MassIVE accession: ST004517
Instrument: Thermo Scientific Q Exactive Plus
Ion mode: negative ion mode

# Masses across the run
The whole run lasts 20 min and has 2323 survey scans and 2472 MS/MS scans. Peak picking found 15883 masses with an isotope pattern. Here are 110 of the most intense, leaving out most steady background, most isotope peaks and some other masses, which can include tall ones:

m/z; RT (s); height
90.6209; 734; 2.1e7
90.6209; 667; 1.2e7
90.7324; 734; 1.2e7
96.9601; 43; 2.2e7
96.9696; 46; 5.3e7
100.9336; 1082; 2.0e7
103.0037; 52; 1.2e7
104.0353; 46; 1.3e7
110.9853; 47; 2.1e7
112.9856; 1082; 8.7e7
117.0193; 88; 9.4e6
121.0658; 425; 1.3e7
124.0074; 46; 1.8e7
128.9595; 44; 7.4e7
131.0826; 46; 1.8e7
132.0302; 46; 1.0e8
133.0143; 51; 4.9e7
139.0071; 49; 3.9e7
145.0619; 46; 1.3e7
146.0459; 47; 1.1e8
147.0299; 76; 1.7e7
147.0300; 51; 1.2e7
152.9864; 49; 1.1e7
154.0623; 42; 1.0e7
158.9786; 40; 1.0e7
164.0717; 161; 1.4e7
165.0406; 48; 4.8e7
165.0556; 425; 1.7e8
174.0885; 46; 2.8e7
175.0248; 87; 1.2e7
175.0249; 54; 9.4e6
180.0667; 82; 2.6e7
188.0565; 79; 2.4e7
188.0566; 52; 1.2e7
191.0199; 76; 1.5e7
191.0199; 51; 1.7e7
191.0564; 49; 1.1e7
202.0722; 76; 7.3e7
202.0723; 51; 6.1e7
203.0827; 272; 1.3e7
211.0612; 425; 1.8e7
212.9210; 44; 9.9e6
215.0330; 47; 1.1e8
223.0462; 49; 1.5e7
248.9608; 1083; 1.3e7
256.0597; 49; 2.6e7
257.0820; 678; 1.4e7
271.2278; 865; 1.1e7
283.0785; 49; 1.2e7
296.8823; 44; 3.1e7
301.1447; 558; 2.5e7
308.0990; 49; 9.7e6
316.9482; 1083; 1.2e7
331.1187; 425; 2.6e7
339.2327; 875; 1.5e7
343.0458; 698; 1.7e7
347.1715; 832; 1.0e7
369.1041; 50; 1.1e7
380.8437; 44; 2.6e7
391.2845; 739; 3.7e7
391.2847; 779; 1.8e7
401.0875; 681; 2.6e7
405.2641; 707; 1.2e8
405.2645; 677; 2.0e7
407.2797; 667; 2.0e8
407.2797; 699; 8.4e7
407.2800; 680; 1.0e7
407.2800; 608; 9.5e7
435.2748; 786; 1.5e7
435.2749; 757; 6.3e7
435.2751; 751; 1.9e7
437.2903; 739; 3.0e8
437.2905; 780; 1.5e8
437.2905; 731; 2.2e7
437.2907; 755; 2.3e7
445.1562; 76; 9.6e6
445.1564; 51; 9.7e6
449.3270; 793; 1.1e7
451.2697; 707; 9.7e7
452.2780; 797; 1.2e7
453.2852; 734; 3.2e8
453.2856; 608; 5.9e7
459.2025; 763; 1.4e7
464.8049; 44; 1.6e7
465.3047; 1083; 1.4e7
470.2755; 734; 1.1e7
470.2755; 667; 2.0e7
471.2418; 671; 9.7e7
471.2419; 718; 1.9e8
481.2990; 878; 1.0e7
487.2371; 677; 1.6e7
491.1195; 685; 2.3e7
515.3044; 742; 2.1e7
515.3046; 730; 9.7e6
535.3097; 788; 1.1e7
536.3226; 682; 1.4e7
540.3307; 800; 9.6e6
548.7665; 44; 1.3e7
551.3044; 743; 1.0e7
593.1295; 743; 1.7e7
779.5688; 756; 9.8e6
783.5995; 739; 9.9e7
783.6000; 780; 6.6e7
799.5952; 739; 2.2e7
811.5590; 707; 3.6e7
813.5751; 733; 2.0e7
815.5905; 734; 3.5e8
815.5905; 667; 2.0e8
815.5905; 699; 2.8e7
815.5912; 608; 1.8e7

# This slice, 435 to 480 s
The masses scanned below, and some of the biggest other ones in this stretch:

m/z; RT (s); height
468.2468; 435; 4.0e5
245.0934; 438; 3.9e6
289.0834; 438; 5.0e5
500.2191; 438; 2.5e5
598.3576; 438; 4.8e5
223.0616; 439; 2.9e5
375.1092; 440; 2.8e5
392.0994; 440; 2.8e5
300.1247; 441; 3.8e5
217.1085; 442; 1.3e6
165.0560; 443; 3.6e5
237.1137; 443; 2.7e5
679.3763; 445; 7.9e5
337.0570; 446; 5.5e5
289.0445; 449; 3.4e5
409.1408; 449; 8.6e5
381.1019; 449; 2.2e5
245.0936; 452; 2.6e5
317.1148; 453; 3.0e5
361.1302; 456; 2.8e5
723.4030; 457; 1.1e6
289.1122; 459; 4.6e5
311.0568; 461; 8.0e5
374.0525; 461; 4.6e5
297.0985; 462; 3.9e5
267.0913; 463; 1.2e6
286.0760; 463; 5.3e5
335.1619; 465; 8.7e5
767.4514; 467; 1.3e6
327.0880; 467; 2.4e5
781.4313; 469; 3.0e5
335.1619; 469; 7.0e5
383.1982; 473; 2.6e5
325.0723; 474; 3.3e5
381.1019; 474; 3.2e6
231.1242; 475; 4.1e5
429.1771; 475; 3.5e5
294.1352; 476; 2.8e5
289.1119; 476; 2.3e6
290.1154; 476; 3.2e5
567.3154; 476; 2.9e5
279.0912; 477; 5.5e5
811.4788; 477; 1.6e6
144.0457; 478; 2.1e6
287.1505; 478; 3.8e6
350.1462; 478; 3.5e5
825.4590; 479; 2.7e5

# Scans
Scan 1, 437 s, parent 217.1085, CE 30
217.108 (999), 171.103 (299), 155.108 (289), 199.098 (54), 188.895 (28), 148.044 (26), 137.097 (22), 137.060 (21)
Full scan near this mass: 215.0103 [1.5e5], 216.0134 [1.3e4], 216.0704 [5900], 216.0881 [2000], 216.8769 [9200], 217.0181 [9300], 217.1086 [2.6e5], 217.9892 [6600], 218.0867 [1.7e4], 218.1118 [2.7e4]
Composition C10H17O5-; not identified further. (p = 1.00).
Fragment ions: 137.060 C8H9O2- | 137.097 C9H13O- loss of CH4O4 | 155.108 C9H15O2- loss of CH2O3 | 171.103 C9H15O3- loss of CH2O2 | 199.098 C10H15O4- loss of H2O | 217.108 C10H17O5- precursor

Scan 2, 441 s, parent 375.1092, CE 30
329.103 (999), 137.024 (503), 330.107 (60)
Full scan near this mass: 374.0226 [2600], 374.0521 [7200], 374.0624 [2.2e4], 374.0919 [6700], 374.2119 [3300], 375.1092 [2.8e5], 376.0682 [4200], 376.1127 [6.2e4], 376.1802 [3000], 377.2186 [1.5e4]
Composition C19H19O8-; not identified further. (p = 1.00).
Fragment ions: 137.024 C7H5O3- | 329.103 C18H17O6- loss of CH2O2

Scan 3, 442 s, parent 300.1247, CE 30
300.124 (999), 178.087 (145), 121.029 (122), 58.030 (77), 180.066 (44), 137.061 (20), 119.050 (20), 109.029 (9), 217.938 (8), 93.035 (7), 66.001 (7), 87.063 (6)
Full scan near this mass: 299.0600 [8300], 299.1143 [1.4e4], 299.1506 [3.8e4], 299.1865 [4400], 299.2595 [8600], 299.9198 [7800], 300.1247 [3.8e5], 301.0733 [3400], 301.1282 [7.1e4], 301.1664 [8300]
Composition C17H18NO4-; not identified further. (p = 1.00).
Fragment ions: 58.030 C2H4NO- | 93.035 C6H5O- | 109.029 C6H5O2- loss of C11H13NO2 | 119.050 C8H7O- loss of C9H11NO3 | 121.029 C7H5O2- loss of C10H13NO2 | 137.061 C8H9O2- loss of C9H9NO2 | 178.087 C10H12NO2- loss of C7H6O2 | 180.066 C9H10NO3- loss of C8H8O | 300.124 C17H18NO4- precursor

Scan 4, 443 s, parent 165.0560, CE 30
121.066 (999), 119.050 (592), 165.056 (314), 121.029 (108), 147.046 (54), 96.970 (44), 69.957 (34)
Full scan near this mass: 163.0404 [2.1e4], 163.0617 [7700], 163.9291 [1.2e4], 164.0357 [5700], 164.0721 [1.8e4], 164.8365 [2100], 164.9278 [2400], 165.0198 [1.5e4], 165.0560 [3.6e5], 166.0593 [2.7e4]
Composition C9H9O3-; not identified further. (p = 1.00).
Fragment ions: 119.050 C8H7O- loss of CH2O2 | 121.029 C7H5O2- loss of C2H4O | 121.066 C8H9O- loss of CO2 | 147.046 C9H7O2- loss of H2O | 165.056 C9H9O3- precursor

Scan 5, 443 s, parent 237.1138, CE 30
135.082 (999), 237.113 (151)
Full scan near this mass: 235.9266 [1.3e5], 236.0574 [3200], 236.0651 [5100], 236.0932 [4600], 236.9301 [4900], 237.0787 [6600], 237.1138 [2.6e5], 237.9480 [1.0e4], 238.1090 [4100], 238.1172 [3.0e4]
Likely formula C13H18O4 ([M-H]-, ion C13H17O4-). (p = 0.71).
Fragment ions: 135.082 C9H11O- loss of C4H6O3 | 237.113 C13H17O4- precursor

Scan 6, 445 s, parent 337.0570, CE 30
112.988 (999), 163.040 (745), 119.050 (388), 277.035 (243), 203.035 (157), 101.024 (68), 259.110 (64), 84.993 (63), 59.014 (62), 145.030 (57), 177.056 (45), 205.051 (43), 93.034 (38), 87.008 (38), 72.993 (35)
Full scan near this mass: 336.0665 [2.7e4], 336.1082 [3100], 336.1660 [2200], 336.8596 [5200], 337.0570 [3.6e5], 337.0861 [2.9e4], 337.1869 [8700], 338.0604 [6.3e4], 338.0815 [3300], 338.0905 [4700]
Composition C15H13O9-; not identified further. (p = 0.97).
Fragment ions: 59.014 C2H3O2- | 84.993 C3HO3- | 101.024 C4H5O3- | 112.988 C4HO4- | 119.050 C8H7O- | 145.030 C9H5O2- loss of C6H8O7 | 163.040 C9H7O3- loss of C6H6O6 | 177.056 C10H9O3- loss of C5H4O6 | 203.035 C11H7O4- loss of C4H6O5 | 205.051 C11H9O4- loss of C4H4O5 | 277.035 C13H9O7- loss of C2H4O2

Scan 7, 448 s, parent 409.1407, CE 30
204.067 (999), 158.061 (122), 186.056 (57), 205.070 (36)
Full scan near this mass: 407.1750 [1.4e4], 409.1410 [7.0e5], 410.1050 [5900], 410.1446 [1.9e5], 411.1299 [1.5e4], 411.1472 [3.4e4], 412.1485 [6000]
Composition C22H21N2O6-; not identified further. (p = 1.00).
Fragment ions: 158.061 C10H8NO- | 186.056 C11H8NO2- | 204.067 C11H10NO3-

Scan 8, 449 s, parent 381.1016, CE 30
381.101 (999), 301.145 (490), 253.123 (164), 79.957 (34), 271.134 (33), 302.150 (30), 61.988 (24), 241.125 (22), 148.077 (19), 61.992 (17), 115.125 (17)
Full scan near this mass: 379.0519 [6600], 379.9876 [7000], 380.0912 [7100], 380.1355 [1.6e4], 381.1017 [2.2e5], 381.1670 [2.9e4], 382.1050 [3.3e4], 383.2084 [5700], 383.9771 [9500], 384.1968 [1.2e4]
Likely formula C18H22O7S ([M-H]-, ion C18H21O7S-). (p = 0.99).
Fragment ions: 253.123 C17H17O2- loss of CH4O5S | 271.134 C17H19O3- loss of CH2O4S | 301.145 C18H21O4- loss of SO3 | 381.101 C18H21O7S- precursor

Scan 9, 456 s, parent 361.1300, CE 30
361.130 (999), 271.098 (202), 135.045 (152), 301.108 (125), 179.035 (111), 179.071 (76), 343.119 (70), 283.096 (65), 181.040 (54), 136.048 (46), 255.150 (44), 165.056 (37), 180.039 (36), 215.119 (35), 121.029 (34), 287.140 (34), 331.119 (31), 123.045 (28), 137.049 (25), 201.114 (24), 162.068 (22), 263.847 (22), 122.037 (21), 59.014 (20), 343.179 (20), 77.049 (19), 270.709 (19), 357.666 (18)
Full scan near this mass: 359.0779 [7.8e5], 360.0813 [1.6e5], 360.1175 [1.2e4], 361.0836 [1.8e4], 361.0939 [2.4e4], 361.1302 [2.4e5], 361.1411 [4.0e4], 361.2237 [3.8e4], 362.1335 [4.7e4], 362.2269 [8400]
Ion formula probably C19H21O7-. (p = 0.80).
Fragment ions: 59.014 C2H3O2- | 121.029 C7H5O2- | 122.037 C7H6O2-• | 123.045 C7H7O2- | 135.045 C8H7O2- | 162.068 C10H10O2-• | 165.056 C9H9O3- loss of C10H12O4 | 179.035 C9H7O4- loss of C10H14O3 | 179.071 C10H11O3- loss of C9H10O4 | 271.098 C16H15O4- loss of C3H6O3 | 283.096 C17H15O4- loss of C2H6O3 | 301.108 C17H17O5- loss of C2H4O2 | 331.119 C18H19O6- loss of CH2O | 343.119 C19H19O6- loss of H2O | 361.130 C19H21O7- precursor

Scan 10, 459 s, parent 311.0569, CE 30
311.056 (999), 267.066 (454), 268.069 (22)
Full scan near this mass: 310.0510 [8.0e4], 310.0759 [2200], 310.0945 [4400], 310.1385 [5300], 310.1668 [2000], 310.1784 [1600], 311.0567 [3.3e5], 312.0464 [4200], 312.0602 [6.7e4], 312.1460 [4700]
Composition C17H11O6-; not identified further. (p = 1.00).
Fragment ions: 267.066 C16H11O4- loss of CO2 | 311.056 C17H11O6- precursor

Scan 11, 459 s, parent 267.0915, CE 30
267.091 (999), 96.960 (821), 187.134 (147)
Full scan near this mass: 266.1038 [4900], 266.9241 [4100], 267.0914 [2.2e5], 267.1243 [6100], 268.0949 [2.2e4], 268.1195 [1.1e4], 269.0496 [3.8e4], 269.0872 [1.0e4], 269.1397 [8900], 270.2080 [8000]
Composition C10H19O6S-; not identified further. This scan alone may not settle the call. (p = 0.92).
Fragment ions: 96.960 HO4S- loss of C10H18O2 | 187.134 C10H19O3- loss of SO3 | 267.091 C10H19O6S- precursor

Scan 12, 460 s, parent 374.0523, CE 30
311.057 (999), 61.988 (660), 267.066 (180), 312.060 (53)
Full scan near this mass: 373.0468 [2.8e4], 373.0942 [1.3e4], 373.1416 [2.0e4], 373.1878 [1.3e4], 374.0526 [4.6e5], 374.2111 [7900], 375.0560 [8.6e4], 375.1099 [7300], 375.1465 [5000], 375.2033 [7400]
Formula candidates: C9H18N3O9P2-, score 0.33; C18H16NO4S2-, score 0.09.

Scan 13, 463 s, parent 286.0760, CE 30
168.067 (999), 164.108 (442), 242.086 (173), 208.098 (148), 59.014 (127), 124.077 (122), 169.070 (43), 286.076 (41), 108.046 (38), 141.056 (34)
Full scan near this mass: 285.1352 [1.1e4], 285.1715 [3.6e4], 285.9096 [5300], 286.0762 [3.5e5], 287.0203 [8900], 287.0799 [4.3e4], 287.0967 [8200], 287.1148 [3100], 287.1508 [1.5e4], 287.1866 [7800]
Ion formula probably C12H16NO5S-. (p = 0.56).
Fragment ions: 59.014 C2H3O2- | 124.077 C7H10NO- loss of C5H6O4S | 164.108 C10H14NO- loss of C2H2O4S | 168.067 C8H10NO3- loss of C4H6O2S | 208.098 C11H14NO3- loss of CH2O2S | 242.086 C11H16NO3S- loss of CO2 | 286.076 C12H16NO5S- precursor

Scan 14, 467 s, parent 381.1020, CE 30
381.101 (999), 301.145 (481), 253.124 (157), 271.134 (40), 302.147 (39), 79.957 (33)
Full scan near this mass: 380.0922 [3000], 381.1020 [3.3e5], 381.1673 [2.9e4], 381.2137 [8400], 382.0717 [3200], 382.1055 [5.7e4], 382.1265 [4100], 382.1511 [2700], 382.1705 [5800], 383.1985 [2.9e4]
Likely formula C18H22O7S ([M-H]-, ion C18H21O7S-). (p = 0.99).
Fragment ions: 253.124 C17H17O2- loss of CH4O5S | 271.134 C17H19O3- loss of CH2O4S | 301.145 C18H21O4- loss of SO3 | 381.101 C18H21O7S- precursor

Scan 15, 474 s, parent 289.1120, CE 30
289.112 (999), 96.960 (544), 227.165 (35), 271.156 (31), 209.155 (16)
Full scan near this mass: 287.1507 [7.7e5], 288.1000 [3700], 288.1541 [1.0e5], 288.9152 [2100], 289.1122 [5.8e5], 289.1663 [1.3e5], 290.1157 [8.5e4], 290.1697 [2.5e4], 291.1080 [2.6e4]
Likely formula C13H22O5S ([M-H]-, ion C13H21O5S-). (p = 0.90).
Fragment ions: 96.960 HO4S- loss of C13H20O | 289.112 C13H21O5S- precursor

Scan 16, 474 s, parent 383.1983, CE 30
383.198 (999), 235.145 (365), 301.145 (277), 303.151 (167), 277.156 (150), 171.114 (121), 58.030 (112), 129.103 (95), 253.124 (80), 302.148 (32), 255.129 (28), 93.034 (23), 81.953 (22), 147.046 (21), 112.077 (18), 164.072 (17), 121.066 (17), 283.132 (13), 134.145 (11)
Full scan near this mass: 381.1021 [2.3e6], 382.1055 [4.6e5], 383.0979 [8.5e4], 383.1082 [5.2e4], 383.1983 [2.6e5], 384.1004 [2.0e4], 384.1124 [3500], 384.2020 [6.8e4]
Ion formula probably C22H27N2O4-. (p = 0.75).
Structure candidates for C22H28N2O4 [M-H]-, most likely first: 29% CCC(CNC(=O)CCc1ccc(O)cc1)NC(=O)CCc1ccc(O)cc1 | 3% O=C1CC(c2ccc3c(c2)OCO3)N1C1(C(=O)NC2CCCC2)CCCCC1 | 68% something else
Fragment ions: 58.030 C2H4NO- | 93.034 C6H5O- | 112.077 C6H10NO- | 121.066 C8H9O- | 129.103 C6H13N2O- | 147.046 C9H7O2- | 164.072 C9H10NO2- | 171.114 C8H15N2O2- | 235.145 C13H19N2O2- loss of C9H8O2 | 253.124 C17H17O2- loss of C5H10N2O2 | 277.156 C15H21N2O3- loss of C7H6O | 301.145 C18H21O4- loss of C4H6N2 | 303.151 C20H19N2O- | 383.198 C22H27N2O4- precursor

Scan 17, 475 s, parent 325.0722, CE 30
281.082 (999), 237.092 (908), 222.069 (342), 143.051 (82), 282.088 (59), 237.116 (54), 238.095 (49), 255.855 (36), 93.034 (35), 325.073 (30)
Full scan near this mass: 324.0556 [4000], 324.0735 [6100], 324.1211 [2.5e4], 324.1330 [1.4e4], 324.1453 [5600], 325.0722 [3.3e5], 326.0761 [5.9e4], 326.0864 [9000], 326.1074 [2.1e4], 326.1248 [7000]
Composition C18H13O6-; not identified further. Possibly formed in the source. (p = 1.00).
Fragment ions: 143.051 C10H7O- loss of C8H6O5 | 222.069 C15H10O2-• | 237.092 C16H13O2- loss of C2O4 | 281.082 C17H13O4- loss of CO2 | 325.073 C18H13O6- precursor

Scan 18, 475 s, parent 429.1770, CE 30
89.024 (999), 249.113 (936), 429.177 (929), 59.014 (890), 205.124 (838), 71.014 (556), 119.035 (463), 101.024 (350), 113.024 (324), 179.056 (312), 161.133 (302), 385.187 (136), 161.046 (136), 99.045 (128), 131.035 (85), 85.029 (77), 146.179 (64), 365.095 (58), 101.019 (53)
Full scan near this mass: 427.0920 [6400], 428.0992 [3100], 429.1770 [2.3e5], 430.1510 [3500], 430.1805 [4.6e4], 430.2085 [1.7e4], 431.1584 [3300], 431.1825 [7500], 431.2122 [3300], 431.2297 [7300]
Level 3: related to the [M-H]- ion of Secologanic acid, C=CC1C(OC2OC(CO)C(O)C(O)C2O)OC=C2C(=O)OC(O)CC21, with +C4H8 (+56.0626 Da). So [M-H]- of C20H30O10. The link is tentative.
Fragment ions: 59.014 C2H3O2- | 71.014 C3H3O2- | 85.029 C4H5O2- | 89.024 C3H5O3- | 101.024 C4H5O3- | 113.024 C5H5O3- | 119.035 C4H7O4- | 131.035 C5H7O4- | 161.046 C6H9O5- | 179.056 C6H11O6- | 205.124 C13H17O2- | 249.113 C14H17O4- loss of C6H12O6 | 429.177 C20H29O10- precursor

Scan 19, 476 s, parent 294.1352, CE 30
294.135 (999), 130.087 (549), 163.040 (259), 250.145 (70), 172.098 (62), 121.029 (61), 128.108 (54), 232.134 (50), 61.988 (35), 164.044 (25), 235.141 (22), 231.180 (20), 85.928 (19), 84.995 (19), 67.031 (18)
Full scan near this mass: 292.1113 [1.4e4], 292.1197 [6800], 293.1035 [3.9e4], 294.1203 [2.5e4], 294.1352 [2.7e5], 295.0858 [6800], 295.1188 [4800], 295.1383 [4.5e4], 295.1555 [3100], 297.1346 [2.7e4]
Composition C15H20NO5-; not identified further. (p = 1.00). Class: Carboxylic acids and derivatives.
Fragment ions: 121.029 C7H5O2- loss of C8H15NO3 | 128.108 C7H14NO- loss of C8H6O4 | 130.087 C6H12NO2- loss of C9H8O3 | 163.040 C9H7O3- loss of C6H13NO2 | 172.098 C8H14NO3- loss of C7H6O2 | 232.134 C14H18NO2- loss of CH2O3 | 250.145 C14H20NO3- loss of CO2 | 294.135 C15H20NO5- precursor

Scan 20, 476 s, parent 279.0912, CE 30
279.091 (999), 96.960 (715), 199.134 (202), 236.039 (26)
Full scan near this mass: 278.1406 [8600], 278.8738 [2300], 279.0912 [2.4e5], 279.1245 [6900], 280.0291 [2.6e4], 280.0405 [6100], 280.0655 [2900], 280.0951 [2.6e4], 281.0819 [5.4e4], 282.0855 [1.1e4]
Likely formula C11H20O6S ([M-H]-, ion C11H19O6S-). (p = 0.99).
Fragment ions: 96.960 HO4S- loss of C11H18O2 | 199.134 C11H19O3- loss of SO3 | 279.091 C11H19O6S- precursor

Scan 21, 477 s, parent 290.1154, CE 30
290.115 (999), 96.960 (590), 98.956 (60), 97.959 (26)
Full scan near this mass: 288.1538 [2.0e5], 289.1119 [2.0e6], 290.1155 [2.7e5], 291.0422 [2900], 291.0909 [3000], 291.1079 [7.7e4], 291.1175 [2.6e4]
Likely formula C13H22O5S ([M-H]-, ion C13H21O5S-). The selected precursor is its M+1 isotope peak. (p = 0.82)

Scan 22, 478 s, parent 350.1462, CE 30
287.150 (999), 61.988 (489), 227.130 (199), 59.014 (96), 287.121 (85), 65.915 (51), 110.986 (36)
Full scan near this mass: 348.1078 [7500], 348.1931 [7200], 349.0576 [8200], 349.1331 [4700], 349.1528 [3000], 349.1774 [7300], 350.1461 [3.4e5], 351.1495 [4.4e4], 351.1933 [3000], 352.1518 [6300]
Formula candidates: C14H24NO9-, score 0.89.

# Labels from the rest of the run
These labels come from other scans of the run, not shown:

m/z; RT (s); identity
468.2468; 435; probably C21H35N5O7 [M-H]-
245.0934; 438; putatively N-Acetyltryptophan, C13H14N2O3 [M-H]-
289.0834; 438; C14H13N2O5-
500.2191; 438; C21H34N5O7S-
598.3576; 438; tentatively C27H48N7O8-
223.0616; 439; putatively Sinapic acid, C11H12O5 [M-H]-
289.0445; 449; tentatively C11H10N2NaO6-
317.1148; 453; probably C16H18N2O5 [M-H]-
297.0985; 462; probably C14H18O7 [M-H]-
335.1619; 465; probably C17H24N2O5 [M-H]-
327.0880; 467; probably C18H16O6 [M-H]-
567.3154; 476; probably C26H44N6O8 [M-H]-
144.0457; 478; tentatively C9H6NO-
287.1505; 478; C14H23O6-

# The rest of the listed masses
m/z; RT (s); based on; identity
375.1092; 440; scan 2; C19H19O8-
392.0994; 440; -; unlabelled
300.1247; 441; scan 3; C17H18NO4-
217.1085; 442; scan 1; C10H17O5-
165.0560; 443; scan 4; C9H9O3-
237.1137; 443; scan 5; probably C13H18O4 [M-H]-
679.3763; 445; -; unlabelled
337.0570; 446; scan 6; C15H13O9-
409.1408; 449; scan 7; C22H21N2O6-
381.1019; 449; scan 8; probably C18H22O7S [M-H]-
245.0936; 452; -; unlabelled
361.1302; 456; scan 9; tentatively C19H21O7-
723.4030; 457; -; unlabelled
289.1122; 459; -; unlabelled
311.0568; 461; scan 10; C17H11O6-
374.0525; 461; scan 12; unlabelled
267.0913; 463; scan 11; probably C10H19O6S-
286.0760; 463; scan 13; tentatively C12H16NO5S-
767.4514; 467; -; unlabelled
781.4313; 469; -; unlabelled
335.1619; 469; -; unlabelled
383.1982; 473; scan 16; tentatively C22H27N2O4-
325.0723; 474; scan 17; C18H13O6-
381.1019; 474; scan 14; probably C18H22O7S [M-H]-
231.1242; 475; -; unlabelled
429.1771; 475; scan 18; probably C20H30O10 [M-H]-
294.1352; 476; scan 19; C15H20NO5-
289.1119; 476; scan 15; probably C13H22O5S [M-H]-
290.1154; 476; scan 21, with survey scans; probably an isotope peak of 289.1119
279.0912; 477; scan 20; probably C11H20O6S [M-H]-
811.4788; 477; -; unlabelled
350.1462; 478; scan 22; unlabelled
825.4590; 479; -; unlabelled